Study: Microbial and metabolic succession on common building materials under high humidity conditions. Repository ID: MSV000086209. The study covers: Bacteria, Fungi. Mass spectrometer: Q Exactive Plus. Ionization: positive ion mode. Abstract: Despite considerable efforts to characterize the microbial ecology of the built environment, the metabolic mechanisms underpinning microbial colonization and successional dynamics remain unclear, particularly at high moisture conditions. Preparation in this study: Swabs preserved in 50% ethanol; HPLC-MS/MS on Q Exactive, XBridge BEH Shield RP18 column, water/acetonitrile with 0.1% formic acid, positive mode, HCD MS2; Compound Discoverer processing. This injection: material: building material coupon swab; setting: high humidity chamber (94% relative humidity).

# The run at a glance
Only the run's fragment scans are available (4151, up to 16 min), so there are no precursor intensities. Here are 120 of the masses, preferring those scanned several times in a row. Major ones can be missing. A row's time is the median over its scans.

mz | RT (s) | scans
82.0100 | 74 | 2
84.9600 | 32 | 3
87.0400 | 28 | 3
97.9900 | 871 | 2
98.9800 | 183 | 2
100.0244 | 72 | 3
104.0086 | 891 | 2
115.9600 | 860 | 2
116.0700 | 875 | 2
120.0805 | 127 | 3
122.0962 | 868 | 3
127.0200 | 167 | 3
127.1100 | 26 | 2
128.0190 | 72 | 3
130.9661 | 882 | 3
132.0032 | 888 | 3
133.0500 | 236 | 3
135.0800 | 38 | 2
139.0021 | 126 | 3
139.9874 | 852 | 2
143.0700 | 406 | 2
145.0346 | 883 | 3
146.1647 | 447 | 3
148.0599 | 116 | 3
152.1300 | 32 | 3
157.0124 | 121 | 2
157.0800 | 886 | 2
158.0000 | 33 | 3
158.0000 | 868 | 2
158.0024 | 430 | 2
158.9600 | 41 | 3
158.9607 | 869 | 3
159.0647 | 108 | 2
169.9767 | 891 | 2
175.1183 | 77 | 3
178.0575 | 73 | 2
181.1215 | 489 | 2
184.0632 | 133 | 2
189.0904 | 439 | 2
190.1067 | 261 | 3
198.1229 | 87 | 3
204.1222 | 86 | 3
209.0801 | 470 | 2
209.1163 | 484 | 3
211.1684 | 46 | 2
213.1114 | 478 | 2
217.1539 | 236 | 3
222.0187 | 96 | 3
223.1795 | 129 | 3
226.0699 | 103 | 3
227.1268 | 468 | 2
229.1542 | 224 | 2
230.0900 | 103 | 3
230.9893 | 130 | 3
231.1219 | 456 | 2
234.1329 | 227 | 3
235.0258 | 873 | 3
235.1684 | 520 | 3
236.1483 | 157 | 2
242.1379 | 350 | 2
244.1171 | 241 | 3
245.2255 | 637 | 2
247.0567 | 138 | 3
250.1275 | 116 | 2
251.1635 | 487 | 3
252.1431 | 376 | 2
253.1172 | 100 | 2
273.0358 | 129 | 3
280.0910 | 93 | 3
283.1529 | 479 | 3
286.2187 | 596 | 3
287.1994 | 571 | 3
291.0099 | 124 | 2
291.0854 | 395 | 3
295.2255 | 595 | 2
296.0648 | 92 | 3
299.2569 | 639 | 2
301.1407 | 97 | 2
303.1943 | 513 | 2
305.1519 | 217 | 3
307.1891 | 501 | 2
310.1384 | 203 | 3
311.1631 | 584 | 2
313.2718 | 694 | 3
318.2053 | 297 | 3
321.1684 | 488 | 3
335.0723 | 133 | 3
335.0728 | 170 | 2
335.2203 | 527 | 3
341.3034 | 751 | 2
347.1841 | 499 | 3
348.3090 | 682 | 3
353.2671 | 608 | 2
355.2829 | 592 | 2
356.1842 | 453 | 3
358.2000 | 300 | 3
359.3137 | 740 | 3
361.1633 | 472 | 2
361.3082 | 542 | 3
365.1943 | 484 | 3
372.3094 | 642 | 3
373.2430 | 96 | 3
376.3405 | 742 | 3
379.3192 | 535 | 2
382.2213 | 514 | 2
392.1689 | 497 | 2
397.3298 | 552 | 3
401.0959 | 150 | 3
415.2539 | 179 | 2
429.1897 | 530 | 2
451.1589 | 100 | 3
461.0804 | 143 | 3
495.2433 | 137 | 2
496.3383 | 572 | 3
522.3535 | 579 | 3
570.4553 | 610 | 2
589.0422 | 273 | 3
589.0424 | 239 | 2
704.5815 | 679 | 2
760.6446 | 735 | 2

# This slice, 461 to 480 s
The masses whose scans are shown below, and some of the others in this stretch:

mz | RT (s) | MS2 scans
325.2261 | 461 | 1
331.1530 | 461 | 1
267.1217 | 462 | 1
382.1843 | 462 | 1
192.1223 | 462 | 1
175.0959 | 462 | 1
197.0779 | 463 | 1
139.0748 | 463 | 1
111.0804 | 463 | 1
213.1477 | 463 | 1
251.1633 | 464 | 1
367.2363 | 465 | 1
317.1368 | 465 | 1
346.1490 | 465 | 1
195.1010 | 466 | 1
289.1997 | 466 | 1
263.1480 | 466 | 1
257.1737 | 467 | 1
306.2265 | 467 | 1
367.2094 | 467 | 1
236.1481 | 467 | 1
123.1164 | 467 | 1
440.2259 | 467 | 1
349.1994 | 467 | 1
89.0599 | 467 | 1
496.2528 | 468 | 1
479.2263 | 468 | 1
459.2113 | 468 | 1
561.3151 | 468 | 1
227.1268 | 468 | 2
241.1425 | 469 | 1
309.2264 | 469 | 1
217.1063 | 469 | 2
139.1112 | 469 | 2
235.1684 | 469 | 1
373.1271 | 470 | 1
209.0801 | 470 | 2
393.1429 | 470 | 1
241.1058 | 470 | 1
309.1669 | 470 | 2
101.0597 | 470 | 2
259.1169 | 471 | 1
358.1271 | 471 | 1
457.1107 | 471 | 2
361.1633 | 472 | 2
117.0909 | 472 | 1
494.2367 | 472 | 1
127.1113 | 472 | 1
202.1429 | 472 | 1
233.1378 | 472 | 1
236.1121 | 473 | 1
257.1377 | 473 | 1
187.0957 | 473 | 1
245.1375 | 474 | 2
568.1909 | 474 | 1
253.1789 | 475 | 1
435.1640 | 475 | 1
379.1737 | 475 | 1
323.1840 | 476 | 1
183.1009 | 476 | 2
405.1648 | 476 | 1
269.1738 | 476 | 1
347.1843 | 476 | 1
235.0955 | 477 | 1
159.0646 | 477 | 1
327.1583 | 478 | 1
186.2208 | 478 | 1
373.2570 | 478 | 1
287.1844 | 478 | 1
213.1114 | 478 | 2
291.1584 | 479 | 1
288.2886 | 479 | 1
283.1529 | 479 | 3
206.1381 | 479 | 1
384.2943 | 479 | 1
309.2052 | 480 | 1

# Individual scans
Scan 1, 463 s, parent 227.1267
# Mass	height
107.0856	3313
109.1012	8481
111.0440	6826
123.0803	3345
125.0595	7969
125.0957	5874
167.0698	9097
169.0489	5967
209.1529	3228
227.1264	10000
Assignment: Ion formula C12H19O4+; adduct and structure open. A better scan would help confirm this. (p = 0.96).
Peaks: 107.0856 C8H11+ | 109.1012 C8H13+ | 111.0440 C6H7O2+ | 123.0803 C8H11O+ | 125.0595 C7H9O2+ | 125.0957 C8H13O+ | 167.0698 C9H11O3+ (loss of C3H8O) | 169.0489 C8H9O4+ (loss of C4H10) | 227.1264 C12H19O4+ precursor

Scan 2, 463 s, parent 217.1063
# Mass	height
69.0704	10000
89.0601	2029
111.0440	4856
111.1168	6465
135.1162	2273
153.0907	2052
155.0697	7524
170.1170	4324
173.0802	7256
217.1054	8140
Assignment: Precursor loses CH2O2 + H2O to 153.0907. Fragments with one fitting formula: 111.1168 C8H15+, 111.0440 C6H7O2+, 89.0601 C4H9O2+, 69.0704 C5H9+. Commonly read as 89.0601 (polyethylene glycol unit), though other structures fit. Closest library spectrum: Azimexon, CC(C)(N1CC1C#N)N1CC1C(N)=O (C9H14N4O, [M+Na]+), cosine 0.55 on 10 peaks; too weak to name it.

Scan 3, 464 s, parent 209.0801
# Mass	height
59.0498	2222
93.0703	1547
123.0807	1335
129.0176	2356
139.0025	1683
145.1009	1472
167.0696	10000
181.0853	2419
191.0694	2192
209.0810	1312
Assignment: Ion formula C11H13O4+; adduct and structure open. (p = 1.00).
Peaks: 59.0498 C3H7O+ | 93.0703 C7H9+ | 123.0807 C8H11O+ (loss of C3H2O3) | 129.0176 C5H5O4+ (loss of C6H8) | 167.0696 C9H11O3+ (loss of C2H2O) | 181.0853 C10H13O3+ (loss of CO) | 191.0694 C11H11O3+ (loss of H2O) | 209.0810 C11H13O4+ precursor

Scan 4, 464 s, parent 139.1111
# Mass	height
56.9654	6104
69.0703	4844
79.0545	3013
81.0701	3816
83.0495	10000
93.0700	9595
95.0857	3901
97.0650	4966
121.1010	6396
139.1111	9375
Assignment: Ion formula C9H15O+; adduct and structure open. (p = 1.00).
Peaks: 69.0703 C5H9+ (loss of C4H6O) | 79.0545 C6H7+ (loss of C3H8O) | 81.0701 C6H9+ (loss of C3H6O) | 83.0495 C5H7O+ (loss of C4H8) | 93.0700 C7H9+ (loss of C2H6O) | 95.0857 C7H11+ (loss of C2H4O) | 97.0650 C6H9O+ (loss of C3H6) | 121.1010 C9H13+ (loss of H2O) | 139.1111 C9H15O+ precursor

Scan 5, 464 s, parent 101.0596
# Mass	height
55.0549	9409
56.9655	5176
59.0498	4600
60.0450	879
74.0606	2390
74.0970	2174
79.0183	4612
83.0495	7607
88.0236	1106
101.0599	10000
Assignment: C5H9O2+; most likely C5H8O2 as [M+H]+. No structure assigned. (p = 0.98).
Peaks: 55.0549 C4H7+ (loss of CH2O2) | 59.0498 C3H7O+ (loss of C2H2O) | 83.0495 C5H7O+ (loss of H2O) | 101.0599 C5H9O2+ precursor
Ranked candidates for C5H8O2 [M+H]+: 0.35 Acetylacetone, CC(=O)CC(C)=O | 0.10 4-Oxopentanal, CC(=O)CCC=O | 0.09 Glutaraldehyde, O=CCCCC=O | 0.46 none of these

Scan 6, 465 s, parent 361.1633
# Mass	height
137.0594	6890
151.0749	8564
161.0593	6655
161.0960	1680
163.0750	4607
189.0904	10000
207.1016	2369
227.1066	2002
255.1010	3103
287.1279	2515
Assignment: Ion formula C20H25O6+; adduct and structure open. (p = 1.00).
Peaks: 137.0594 C8H9O2+ | 151.0749 C9H11O2+ | 161.0593 C10H9O2+ | 161.0960 C11H13O+ | 163.0750 C10H11O2+ | 189.0904 C12H13O2+ | 207.1016 C12H15O3+ | 227.1066 C15H15O2+ | 255.1010 C16H15O3+ | 287.1279 C17H19O4+ (loss of C3H6O2)

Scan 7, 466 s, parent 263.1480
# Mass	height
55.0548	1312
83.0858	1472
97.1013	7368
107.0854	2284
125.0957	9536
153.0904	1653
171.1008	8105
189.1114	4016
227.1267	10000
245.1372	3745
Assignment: Level 3: C12H22O6 | [M+H]+ | MG 9:1;O2 or isomer. Only the carbons, unsaturation and extra oxygens of the chain are known. Class: monoacylglycerol.
Peaks: 55.0548 C4H7+ | 83.0858 C6H11+ | 97.1013 C7H13+ | 107.0854 C8H11+ | 125.0957 C8H13O+ | 153.0904 C9H13O2+ | 171.1008 C9H15O3+ (loss of C3H8O3) | 189.1114 C9H17O4+ (loss of C3H6O2) | 227.1267 C12H19O4+ (loss of 2 H2O) | 245.1372 C12H21O5+ (loss of H2O)

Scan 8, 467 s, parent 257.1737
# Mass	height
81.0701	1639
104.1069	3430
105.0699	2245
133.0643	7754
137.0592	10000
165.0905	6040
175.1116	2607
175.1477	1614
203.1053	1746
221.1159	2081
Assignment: C14H25O4+; most likely C14H24O4 as [M+H]+. No structure assigned. (p = 0.91).
Peaks: 81.0701 C6H9+ | 105.0699 C8H9+ | 133.0643 C9H9O+ | 137.0592 C8H9O2+ | 175.1116 C12H15O+ | 175.1477 C13H19+

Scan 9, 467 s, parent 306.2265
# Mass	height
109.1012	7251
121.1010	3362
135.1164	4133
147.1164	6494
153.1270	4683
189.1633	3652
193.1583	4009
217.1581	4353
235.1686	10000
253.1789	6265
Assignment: C15H32NO5+; most likely C15H28O5 as [M+NH4]+. No structure assigned. (p = 0.93).
Peaks: 109.1012 C8H13+ | 121.1010 C9H13+ | 135.1164 C10H15+ | 147.1164 C11H15+ | 153.1270 C10H17O+ | 189.1633 C14H21+ | 193.1583 C13H21O+ | 217.1581 C15H21O+ | 235.1686 C15H23O2+ | 253.1789 C15H25O3+ (loss of 2 H2O + NH3)

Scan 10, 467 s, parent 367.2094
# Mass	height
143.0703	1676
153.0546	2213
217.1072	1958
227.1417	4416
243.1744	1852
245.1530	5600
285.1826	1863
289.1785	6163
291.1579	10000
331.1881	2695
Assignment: C20H31O6+; most likely C20H30O6 as [M+H]+. No structure assigned. (p = 0.89).
Peaks: 143.0703 C7H11O3+ | 153.0546 C8H9O3+ | 217.1072 C10H17O5+ | 243.1744 C17H23O+ | 245.1530 C16H21O2+ | 289.1785 C18H25O3+ (loss of C2H6O3) | 291.1579 C17H23O4+ (loss of C3H8O2)

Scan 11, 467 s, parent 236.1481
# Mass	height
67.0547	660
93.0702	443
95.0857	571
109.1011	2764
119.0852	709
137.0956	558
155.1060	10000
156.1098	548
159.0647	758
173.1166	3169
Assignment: [M+NH4]+ of C10H18O5; best candidate, uncertain: 2-Hydroxydecanedioic acid, O=C(O)CCCCCCCC(O)C(=O)O. (p = 0.51).
Peaks: 67.0547 C5H7+ | 93.0702 C7H9+ | 95.0857 C7H11+ | 109.1011 C8H13+ | 119.0852 C9H11+ | 137.0956 C9H13O+ | 155.1060 C9H15O2+ | 159.0647 C7H11O4+ | 173.1166 C9H17O3+ (loss of CH5NO2)
Ranked candidates for C10H18O5 [M+NH4]+: 0.51 2-Hydroxydecanedioic acid, O=C(O)CCCCCCCC(O)C(=O)O | 0.49 none of these

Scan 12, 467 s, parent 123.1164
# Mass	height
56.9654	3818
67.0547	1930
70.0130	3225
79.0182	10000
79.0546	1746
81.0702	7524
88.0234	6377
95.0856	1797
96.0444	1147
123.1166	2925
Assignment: Ion formula probably C9H15+. Some main peaks are unassigned, so the spectrum may be mixed.

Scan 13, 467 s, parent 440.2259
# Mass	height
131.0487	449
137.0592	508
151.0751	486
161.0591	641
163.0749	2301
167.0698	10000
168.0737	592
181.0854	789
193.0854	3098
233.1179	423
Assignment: [M+NH4]+ of C22H30O8; best candidate, uncertain: 5,5'-Dimethoxysecoisolariciresinol, COc1cc(CC(CO)C(CO)Cc2cc(OC)c(O)c(OC)c2)cc(OC)c1O. (p = 0.53). Likely class: Dibenzylbutane lignans.
Peaks: 131.0487 C9H7O+ | 137.0592 C8H9O2+ | 151.0751 C9H11O2+ | 161.0591 C10H9O2+ | 163.0749 C10H11O2+ | 167.0698 C9H11O3+ | 181.0854 C10H13O3+ | 193.0854 C11H13O3+ | 233.1179 C14H17O3+
Ranked candidates for C22H30O8 [M+NH4]+: 0.53 5,5'-Dimethoxysecoisolariciresinol, COc1cc(CC(CO)C(CO)Cc2cc(OC)c(O)c(OC)c2)cc(OC)c1O | 0.47 none of these

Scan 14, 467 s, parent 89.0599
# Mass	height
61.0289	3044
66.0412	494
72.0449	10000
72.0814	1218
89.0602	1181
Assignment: Ion formula probably C4H9O2+. May be an in-source fragment. Some main peaks are unassigned, so the spectrum may be mixed.

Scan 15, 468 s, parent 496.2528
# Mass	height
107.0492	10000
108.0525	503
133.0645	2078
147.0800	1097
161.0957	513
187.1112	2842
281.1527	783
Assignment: Tentatively OCC1OC(OC(CCc2ccc(O)cc2)CC(O)CCc2ccc(O)cc2)C(O)C(O)C1O or a related isomer (C25H34O9, [M+NH4]+). (p = 0.52).
Peaks: 107.0492 C7H7O+ | 133.0645 C9H9O+ | 147.0800 C10H11O+ | 161.0957 C11H13O+ | 187.1112 C13H15O+

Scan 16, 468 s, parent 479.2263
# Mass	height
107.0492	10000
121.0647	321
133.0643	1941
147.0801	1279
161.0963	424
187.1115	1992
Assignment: Comes out with scan 15, and together they fit one molecule, C25H34O9, as [M+NH4]+ there and [M+H]+ here. Tentatively OCC1OC(OC(CCc2ccc(O)cc2)CC(O)CCc2ccc(O)cc2)C(O)C(O)C1O or a related isomer (C25H34O9, [M+H]+). (p = 0.61).
Peaks: 107.0492 C7H7O+ | 133.0643 C9H9O+ | 147.0801 C10H11O+ | 161.0963 C11H13O+ | 187.1115 C13H15O+

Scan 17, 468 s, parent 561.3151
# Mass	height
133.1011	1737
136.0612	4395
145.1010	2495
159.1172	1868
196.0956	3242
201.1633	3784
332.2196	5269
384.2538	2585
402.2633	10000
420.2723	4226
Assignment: Fragments with one fitting formula: 159.1172 C12H15+, 145.1010 C11H13+, 133.1011 C10H13+.

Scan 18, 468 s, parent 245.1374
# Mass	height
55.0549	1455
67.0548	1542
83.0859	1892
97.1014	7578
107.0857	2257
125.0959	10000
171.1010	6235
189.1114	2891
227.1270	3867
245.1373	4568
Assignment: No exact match. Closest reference: Azelaic acid, O=C(O)CCCCCCCC(=O)O ([M+H]+ 189.1121), shifted by +56.0262 (+C3H4O). 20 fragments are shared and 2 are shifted. Likely C12H20O5, observed as [M+H]+. The formula is firmer than the structure.
Peaks: 55.0549 C4H7+ | 67.0548 C5H7+ | 83.0859 C6H11+ | 97.1014 C7H13+ | 107.0857 C8H11+ | 125.0959 C8H13O+ | 171.1010 C9H15O3+ (loss of C3H6O2) | 189.1114 C9H17O4+ (loss of C3H4O) | 227.1270 C12H19O4+ (loss of H2O) | 245.1373 C12H21O5+ precursor

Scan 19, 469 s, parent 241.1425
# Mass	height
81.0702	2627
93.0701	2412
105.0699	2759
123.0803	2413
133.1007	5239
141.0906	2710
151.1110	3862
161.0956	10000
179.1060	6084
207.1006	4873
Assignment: C13H21O4+; most likely C13H20O4 as [M+H]+. No structure assigned. (p = 0.72).
Peaks: 81.0702 C6H9+ | 93.0701 C7H9+ | 105.0699 C8H9+ | 123.0803 C8H11O+ | 133.1007 C10H13+ | 141.0906 C8H13O2+ | 151.1110 C10H15O+ (loss of C3H6O3) | 161.0956 C11H13O+ | 179.1060 C11H15O2+ (loss of C2H6O2) | 207.1006 C12H15O3+

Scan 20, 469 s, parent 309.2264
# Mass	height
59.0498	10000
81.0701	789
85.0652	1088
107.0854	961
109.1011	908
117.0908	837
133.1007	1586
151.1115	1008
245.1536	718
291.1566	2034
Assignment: Tentatively PPG (5), CC(O)COC(C)COC(C)COC(C)COC(C)CO or a related isomer (C15H32O6, [M+H]+). (p = 0.55).
Peaks: 59.0498 C3H7O+ | 81.0701 C6H9+ | 85.0652 C5H9O+ | 107.0854 C8H11+ | 109.1011 C8H13+ | 117.0908 C6H13O2+ | 133.1007 C10H13+ | 151.1115 C10H15O+
Ranked candidates for C15H32O6 [M+H]+: 0.35 PPG (5), CC(O)COC(C)COC(C)COC(C)COC(C)CO | 0.06 1,2,3-Tris((1-ethoxy)ethoxy)propane, CCOC(C)OCC(COC(C)OCC)OC(C)OCC | 0.59 none of these

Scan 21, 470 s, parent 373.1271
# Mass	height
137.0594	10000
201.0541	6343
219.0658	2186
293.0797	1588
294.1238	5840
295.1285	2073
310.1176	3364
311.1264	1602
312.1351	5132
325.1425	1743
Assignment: Ion formula probably C20H21O7+. (p = 0.61).
Peaks: 137.0594 C8H9O2+ | 201.0541 C12H9O3+ | 219.0658 C12H11O4+ | 293.0797 C18H13O4+ | 294.1238 C19H18O3+• | 311.1264 C19H19O4+ (loss of CH2O3) | 312.1351 C19H20O4+•
Ranked candidates: 0.14 COc1cc(C2OC(=O)C3C(c4ccc(O)c(OC)c4)OCC23)ccc1O as [M+H]+ | 0.06 COc1cc(CC2C(=O)OCC2C(=O)c2ccc(O)c(OC)c2)ccc1O as [M+H]+ | 0.03 COc1ccccc1OCC(=O)OCC(=O)c1ccc2c(c1)OCCCO2 as [M+H]+ | 0.03 COc1cc(C2Oc3c(OC)cc(C(=O)C(O)CO)cc3C2CO)ccc1O as [M+H-H2O]+ | 0.74 none of these

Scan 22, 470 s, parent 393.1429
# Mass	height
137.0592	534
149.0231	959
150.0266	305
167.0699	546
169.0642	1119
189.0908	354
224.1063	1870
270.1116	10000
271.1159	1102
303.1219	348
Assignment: Ranked ion formulas (unconfirmed): C22H21N2O5+ 0.76; C14H25N4O7S+ 0.08. Top candidate: [M+H]+ of C22H20N2O5. Under C22H21N2O5+: fragment formulas: 270.1116 C16H16NO3+, 224.1063 C15H14NO+, 169.0642 C12H9O+, 167.0699 C9H11O3+, 149.0231 C8H5O3+, 137.0592 C8H9O2+.

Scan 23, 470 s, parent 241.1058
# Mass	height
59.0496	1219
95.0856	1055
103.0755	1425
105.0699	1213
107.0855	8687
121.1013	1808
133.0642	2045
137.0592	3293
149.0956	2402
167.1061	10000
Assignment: C12H17O5+; most likely C12H16O5 as [M+H]+. No structure assigned. (p = 0.94).
Peaks: 59.0496 C3H7O+ | 95.0856 C7H11+ | 103.0755 C5H11O2+ | 105.0699 C8H9+ | 107.0855 C8H11+ | 121.1013 C9H13+ | 133.0642 C9H9O+ | 137.0592 C8H9O2+ | 149.0956 C10H13O+ (loss of C2H4O4) | 167.1061 C10H15O2+ (loss of C2H2O3)

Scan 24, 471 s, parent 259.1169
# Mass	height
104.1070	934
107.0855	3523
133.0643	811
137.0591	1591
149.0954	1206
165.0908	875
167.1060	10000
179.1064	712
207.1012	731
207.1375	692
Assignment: C12H19O6+; most likely C12H18O6 as [M+H]+. No structure assigned. (p = 0.93).
Peaks: 107.0855 C8H11+ | 133.0643 C9H9O+ | 137.0591 C8H9O2+ | 149.0954 C10H13O+ | 165.0908 C10H13O2+ (loss of C2H6O4) | 167.1060 C10H15O2+ (loss of C2H4O4) | 179.1064 C11H15O2+ (loss of CH4O4)
Ranked candidates for C12H18O6 [M+H]+: 0.39 CC1(C(=O)O)CC(C)(C(=O)O)CC(C)(C(=O)O)C1 | 0.61 none of these

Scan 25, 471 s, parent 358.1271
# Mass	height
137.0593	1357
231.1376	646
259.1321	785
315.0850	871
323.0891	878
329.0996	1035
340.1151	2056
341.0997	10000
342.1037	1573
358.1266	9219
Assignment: Ion formula probably C19H20NO6+.

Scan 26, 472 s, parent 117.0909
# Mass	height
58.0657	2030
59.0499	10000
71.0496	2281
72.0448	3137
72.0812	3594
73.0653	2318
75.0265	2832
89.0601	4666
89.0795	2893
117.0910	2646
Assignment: Ion formula C6H13O2+; adduct and structure open. May be an in-source fragment. (p = 0.94).
Peaks: 59.0499 C3H7O+ (loss of C3H6O) | 71.0496 C4H7O+ (loss of C2H6O) | 73.0653 C4H9O+ (loss of C2H4O) | 89.0601 C4H9O2+ (loss of C2H4) | 117.0910 C6H13O2+ precursor

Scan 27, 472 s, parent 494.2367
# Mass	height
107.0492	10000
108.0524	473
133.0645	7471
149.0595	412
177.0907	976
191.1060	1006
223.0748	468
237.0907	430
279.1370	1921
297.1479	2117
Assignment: Putatively 1,7-bis(4-hydroxyphenyl)-5-[(2R,3R,4S,5S,6R)-3,4,5-trihydroxy-6-(hydroxymethyl)oxan-2-yl]oxyheptan-3-one (C25H32O9, [M+NH4]+): O=C(CCc1ccc(O)cc1)CC(CCc1ccc(O)cc1)OC1OC(CO)C(O)C(O)C1O Stereochemistry is not determined. (Phenylpropanoids and polyketides / Diarylheptanoids).
Peaks: 107.0492 C7H7O+ | 133.0645 C9H9O+ | 149.0595 C9H9O2+ | 177.0907 C11H13O2+ | 191.1060 C12H15O2+ | 297.1479 C19H21O3+

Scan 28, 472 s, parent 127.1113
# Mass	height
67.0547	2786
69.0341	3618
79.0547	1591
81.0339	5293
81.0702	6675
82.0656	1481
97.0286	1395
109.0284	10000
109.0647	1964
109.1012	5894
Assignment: C8H15O+; most likely C8H14O as [M+H]+. No structure assigned. (p = 0.81).
Peaks: 67.0547 C5H7+ (loss of C3H8O) | 69.0341 C4H5O+ (loss of C4H10) | 79.0547 C6H7+ | 81.0702 C6H9+ (loss of C2H6O) | 109.1012 C8H13+ (loss of H2O)

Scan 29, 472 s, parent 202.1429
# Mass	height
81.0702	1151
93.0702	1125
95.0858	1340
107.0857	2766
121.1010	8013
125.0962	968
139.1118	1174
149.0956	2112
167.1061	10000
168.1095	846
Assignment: C10H20NO3+; most likely C10H16O3 as [M+NH4]+. No structure assigned. (p = 0.96).
Peaks: 81.0702 C6H9+ | 93.0702 C7H9+ | 95.0858 C7H11+ | 107.0857 C8H11+ | 121.1010 C9H13+ | 125.0962 C8H13O+ (loss of C2H7NO2) | 139.1118 C9H15O+ (loss of CH5NO2) | 149.0956 C10H13O+ (loss of 2 H2O + NH3) | 167.1061 C10H15O2+ (loss of H2O + NH3)

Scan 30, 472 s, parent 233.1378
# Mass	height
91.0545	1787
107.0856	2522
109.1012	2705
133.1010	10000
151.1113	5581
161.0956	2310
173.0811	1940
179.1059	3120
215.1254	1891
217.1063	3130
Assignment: C11H21O5+; most likely C11H20O5 as [M+H]+. No structure assigned. (p = 0.97).
Peaks: 91.0545 C7H7+ | 107.0856 C8H11+ | 109.1012 C8H13+ | 133.1010 C10H13+ | 151.1113 C10H15O+ | 161.0956 C11H13O+ | 173.0811 C8H13O4+ (loss of C3H8O) | 179.1059 C11H15O2+ (loss of 3 H2O) | 217.1063 C10H17O5+ (loss of CH4)
Ranked candidates for C11H20O5 [M+H]+: 0.15 3-hydroxyundecanedioic acid, O=C(O)CCCCCCCC(O)CC(=O)O | 0.85 none of these

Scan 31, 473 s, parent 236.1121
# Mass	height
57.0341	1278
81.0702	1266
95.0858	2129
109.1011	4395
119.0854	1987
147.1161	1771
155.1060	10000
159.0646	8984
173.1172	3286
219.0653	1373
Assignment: Ion formula probably C9H18NO6+.

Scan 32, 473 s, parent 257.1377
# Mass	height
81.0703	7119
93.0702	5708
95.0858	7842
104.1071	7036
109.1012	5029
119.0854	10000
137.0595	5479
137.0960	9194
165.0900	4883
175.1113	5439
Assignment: Ion formula probably C13H21O5+. (p = 0.81).
Peaks: 81.0703 C6H9+ | 93.0702 C7H9+ | 95.0858 C7H11+ | 109.1012 C8H13+ | 119.0854 C9H11+ | 137.0595 C8H9O2+ | 137.0960 C9H13O+ | 165.0900 C10H13O2+ (loss of C3H8O3) | 175.1113 C12H15O+

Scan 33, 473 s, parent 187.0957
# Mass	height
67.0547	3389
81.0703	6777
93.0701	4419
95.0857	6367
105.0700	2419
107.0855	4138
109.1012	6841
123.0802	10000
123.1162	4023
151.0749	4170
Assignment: Ion formula C9H15O4+; adduct and structure open. A better scan would help confirm this. (p = 0.98).
Peaks: 67.0547 C5H7+ | 81.0703 C6H9+ | 93.0701 C7H9+ (loss of C2H6O4) | 95.0857 C7H11+ (loss of C2H4O4) | 105.0700 C8H9+ | 107.0855 C8H11+ (loss of CH4O4) | 109.1012 C8H13+ (loss of CH2O4) | 123.0802 C8H11O+ (loss of CH2O2 + H2O) | 151.0749 C9H11O2+ (loss of 2 H2O)

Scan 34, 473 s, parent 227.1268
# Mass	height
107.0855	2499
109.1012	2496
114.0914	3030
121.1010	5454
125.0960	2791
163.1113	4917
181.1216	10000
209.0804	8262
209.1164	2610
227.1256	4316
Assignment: Elutes with scan 7, and together they fit one molecule, C12H22O6, as [M+H]+ there and [M+H-2H2O]+ here. That would make the ion C12H19O4+.
Peaks: 107.0855 C8H11+ | 109.1012 C8H13+ | 121.1010 C9H13+ | 125.0960 C8H13O+ | 163.1113 C11H15O+ (loss of CH2O2 + H2O) | 181.1216 C11H17O2+ (loss of CH2O2) | 209.1164 C12H17O3+ (loss of H2O) | 227.1256 C12H19O4+ precursor

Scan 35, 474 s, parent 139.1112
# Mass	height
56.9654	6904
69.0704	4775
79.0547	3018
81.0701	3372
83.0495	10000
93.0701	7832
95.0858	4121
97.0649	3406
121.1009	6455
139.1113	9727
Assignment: Ion formula C9H15O+; adduct and structure open. (p = 1.00).
Peaks: 69.0704 C5H9+ (loss of C4H6O) | 79.0547 C6H7+ (loss of C3H8O) | 81.0701 C6H9+ (loss of C3H6O) | 83.0495 C5H7O+ (loss of C4H8) | 93.0701 C7H9+ (loss of C2H6O) | 95.0858 C7H11+ (loss of C2H4O) | 97.0649 C6H9O+ (loss of C3H6) | 121.1009 C9H13+ (loss of H2O) | 139.1113 C9H15O+ precursor

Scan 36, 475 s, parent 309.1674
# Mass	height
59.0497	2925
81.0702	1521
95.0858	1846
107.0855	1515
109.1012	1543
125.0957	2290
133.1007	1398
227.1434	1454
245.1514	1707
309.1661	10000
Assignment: Precursor loses CH2O2 + H2O to 245.1514. Ranked ion formulas (unconfirmed): C17H25O5+ 0.71. Top candidate: [M+H]+ of C17H24O5. Under C17H25O5+: fragments: 227.1434 C16H19O+, 133.1007 C10H13+, 125.0957 C8H13O+, 109.1012 C8H13+, 107.0855 C8H11+, 95.0858 C7H11+, 81.0702 C6H9+, 59.0497 C3H7O+. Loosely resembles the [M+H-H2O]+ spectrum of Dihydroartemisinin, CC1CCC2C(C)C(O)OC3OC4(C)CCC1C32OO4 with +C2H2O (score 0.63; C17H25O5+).

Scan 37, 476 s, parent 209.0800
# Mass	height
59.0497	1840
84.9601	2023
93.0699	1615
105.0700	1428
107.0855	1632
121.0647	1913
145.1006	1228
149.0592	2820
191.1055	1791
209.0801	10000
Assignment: Ion formula C11H13O4+; adduct and structure open. (p = 1.00).
Peaks: 59.0497 C3H7O+ | 93.0699 C7H9+ | 105.0700 C8H9+ | 107.0855 C8H11+ | 121.0647 C8H9O+ (loss of C3H4O3) | 149.0592 C9H9O2+ (loss of C2H4O2) | 209.0801 C11H13O4+ precursor

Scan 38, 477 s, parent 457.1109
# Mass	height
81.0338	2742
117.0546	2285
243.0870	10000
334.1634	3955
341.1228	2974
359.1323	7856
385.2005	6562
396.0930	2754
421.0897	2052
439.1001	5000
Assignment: Likely flavin mononucleotide, Cc1cc2nc3c(O)nc(=O)nc-3n(CC(O)C(O)C(O)COP(=O)(O)O)c2cc1C (C17H21N4O9P, [M+H]+). (p = 0.84). Likely class: Pteridines and derivatives.
Peaks: 81.0338 C5H5O+ | 117.0546 C5H9O3+ | 334.1634 C16H22N4O4+• | 421.0897 C17H18N4O7P+ (loss of 2 H2O) | 439.1001 C17H20N4O8P+ (loss of H2O)
Ranked candidates for C17H21N4O9P [M+H]+: 0.84 flavin mononucleotide, Cc1cc2nc3c(O)nc(=O)nc-3n(CC(O)C(O)C(O)COP(=O)(O)O)c2cc1C | 0.03 Cc1cc2nc3c(=O)[nH]c(=O)nc-3n(CC(O)C(OP(=O)(O)O)C(O)CO)c2cc1C | 0.13 none of these

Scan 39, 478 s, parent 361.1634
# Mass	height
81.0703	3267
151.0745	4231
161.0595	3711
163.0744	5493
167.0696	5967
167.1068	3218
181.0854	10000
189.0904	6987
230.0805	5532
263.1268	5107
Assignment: Ion formula C20H25O6+; adduct and structure open. (p = 1.00).
Peaks: 81.0703 C6H9+ | 151.0745 C9H11O2+ | 161.0595 C10H9O2+ | 163.0744 C10H11O2+ | 167.0696 C9H11O3+ | 167.1068 C10H15O2+ | 181.0854 C10H13O3+ | 189.0904 C12H13O2+ | 263.1268 C15H19O4+ (loss of C5H6O2)

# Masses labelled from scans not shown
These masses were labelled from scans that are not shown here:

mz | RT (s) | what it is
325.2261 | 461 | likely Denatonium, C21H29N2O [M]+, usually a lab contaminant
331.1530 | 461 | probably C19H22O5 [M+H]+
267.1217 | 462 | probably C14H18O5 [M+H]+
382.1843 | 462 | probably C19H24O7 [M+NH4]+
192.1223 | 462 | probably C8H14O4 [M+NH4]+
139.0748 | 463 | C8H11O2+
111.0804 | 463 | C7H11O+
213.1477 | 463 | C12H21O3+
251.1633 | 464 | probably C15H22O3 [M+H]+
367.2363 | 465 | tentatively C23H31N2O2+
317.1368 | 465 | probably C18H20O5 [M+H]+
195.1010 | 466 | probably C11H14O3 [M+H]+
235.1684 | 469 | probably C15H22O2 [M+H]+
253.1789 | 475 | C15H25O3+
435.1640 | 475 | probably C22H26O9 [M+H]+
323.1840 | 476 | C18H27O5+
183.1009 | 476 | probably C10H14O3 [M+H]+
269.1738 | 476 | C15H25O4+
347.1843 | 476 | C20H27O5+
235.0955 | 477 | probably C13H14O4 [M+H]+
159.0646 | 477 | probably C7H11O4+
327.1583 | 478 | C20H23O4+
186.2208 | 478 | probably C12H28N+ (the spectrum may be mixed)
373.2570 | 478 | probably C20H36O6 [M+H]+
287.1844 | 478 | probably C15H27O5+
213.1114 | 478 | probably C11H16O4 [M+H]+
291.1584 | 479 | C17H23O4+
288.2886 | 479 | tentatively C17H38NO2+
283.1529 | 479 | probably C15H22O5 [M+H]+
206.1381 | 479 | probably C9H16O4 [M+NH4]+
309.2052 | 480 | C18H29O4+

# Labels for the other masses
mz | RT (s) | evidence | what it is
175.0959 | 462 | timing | probably [M+H]+ of the molecule that gives 192.1223 (C8H14O4)
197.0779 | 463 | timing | probably [M+Na]+ of the molecule that gives 192.1223 (C8H14O4)
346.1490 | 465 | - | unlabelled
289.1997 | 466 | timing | probably [M+H]+ of the molecule that gives 306.2265 (C15H28O5)
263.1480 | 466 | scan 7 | tentatively MG 9:1;O2 or an isomer, C12H22O6 [M+H]+
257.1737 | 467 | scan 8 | probably C14H24O4 [M+H]+
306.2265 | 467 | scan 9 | probably C15H28O5 [M+NH4]+
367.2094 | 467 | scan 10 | probably C20H30O6 [M+H]+
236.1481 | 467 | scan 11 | tentatively 2-Hydroxydecanedioic acid, C10H18O5 [M+NH4]+
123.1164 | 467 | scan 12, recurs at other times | tentatively C9H15+ (the spectrum may be mixed) (perhaps background, or a peak's tail)
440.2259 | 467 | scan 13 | tentatively 5,5'-Dimethoxysecoisolariciresinol, C22H30O8 [M+NH4]+
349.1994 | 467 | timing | probably [M+H-H2O]+ of the molecule that gives 367.2094 (C20H30O6)
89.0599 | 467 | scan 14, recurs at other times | tentatively C4H9O2+ (the spectrum may be mixed) (perhaps background, or a peak's tail)
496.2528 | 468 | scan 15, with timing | probably [M+NH4]+ of the molecule that gives 479.2263 (C25H34O9)
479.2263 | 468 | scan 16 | tentatively OCC1OC(OC(CCc2ccc(O)cc2)CC(O)CCc2ccc(O)cc2)C(O)C(O)C1O or an isomer, C25H34O9 [M+H]+
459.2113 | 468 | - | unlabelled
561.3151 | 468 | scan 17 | unlabelled
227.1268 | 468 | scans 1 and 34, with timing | probably [M+H-2H2O]+ of the molecule that gives 263.1480 (tentatively MG 9:1;O2 or an isomer)
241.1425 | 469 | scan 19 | probably C13H20O4 [M+H]+
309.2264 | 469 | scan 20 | tentatively PPG (5) or an isomer, C15H32O6 [M+H]+, usually a lab contaminant
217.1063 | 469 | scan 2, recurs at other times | unlabelled (perhaps background, or a peak's tail)
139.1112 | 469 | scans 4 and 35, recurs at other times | C9H15O+ (perhaps background, or a peak's tail)
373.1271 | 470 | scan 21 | tentatively C20H21O7+
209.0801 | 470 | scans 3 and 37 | C11H13O4+
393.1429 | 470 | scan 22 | unlabelled
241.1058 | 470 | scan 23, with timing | probably [M+H-H2O]+ of the molecule that gives 259.1169 (C12H18O6)
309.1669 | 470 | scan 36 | unlabelled
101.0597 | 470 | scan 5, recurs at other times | probably C5H8O2 [M+H]+ (perhaps background, or a peak's tail)
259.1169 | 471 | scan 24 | probably C12H18O6 [M+H]+
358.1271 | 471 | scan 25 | tentatively C19H20NO6+
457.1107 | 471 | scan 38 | likely flavin mononucleotide, C17H21N4O9P [M+H]+
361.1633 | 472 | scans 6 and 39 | C20H25O6+
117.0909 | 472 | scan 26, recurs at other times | C6H13O2+ (perhaps background, or a peak's tail)
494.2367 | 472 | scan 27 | putatively 1,7-bis(4-hydroxyphenyl)-5-[(2R,3R,4S,5S,6R)-3,4,5-trihydroxy-6-(hydroxymethyl)oxan-2-yl]oxyheptan-3-one or an isomer, C25H32O9 [M+NH4]+
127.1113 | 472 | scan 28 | probably C8H14O [M+H]+
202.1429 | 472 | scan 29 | probably C10H16O3 [M+NH4]+
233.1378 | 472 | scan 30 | probably C11H20O5 [M+H]+
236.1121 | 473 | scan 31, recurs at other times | tentatively C9H18NO6+ (perhaps background, or a peak's tail)
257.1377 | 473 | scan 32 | tentatively C13H21O5+
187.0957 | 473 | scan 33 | probably C9H15O4+
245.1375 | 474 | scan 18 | probably C12H20O5 [M+H]+
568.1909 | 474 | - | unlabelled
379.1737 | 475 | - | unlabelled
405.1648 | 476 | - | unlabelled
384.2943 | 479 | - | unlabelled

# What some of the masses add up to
- At 462 s, 3 masses probably come from one molecule, C8H14O4: 192.1223 [M+NH4]+, 175.0959 [M+H]+ and 197.0779 [M+Na]+.
- At 466 s, 2 masses probably come from one molecule, tentatively MG 9:1;O2 or an isomer (C12H22O6): 263.1480 [M+H]+ and 227.1268 [M+H-2H2O]+.
- At 467 s, 2 masses probably come from one molecule, C15H28O5: 306.2265 [M+NH4]+ and 289.1997 [M+H]+.
- At 467 s, 2 masses probably come from one molecule, C20H30O6: 367.2094 [M+H]+ and 349.1994 [M+H-H2O]+.
- At 468 s, 2 masses probably come from one molecule, tentatively OCC1OC(OC(CCc2ccc(O)cc2)CC(O)CCc2ccc(O)cc2)C(O)C(O)C1O or an isomer (C25H34O9): 479.2263 [M+H]+ and 496.2528 [M+NH4]+.
- At 471 s, 2 masses probably come from one molecule, C12H18O6: 259.1169 [M+H]+ and 241.1058 [M+H-H2O]+.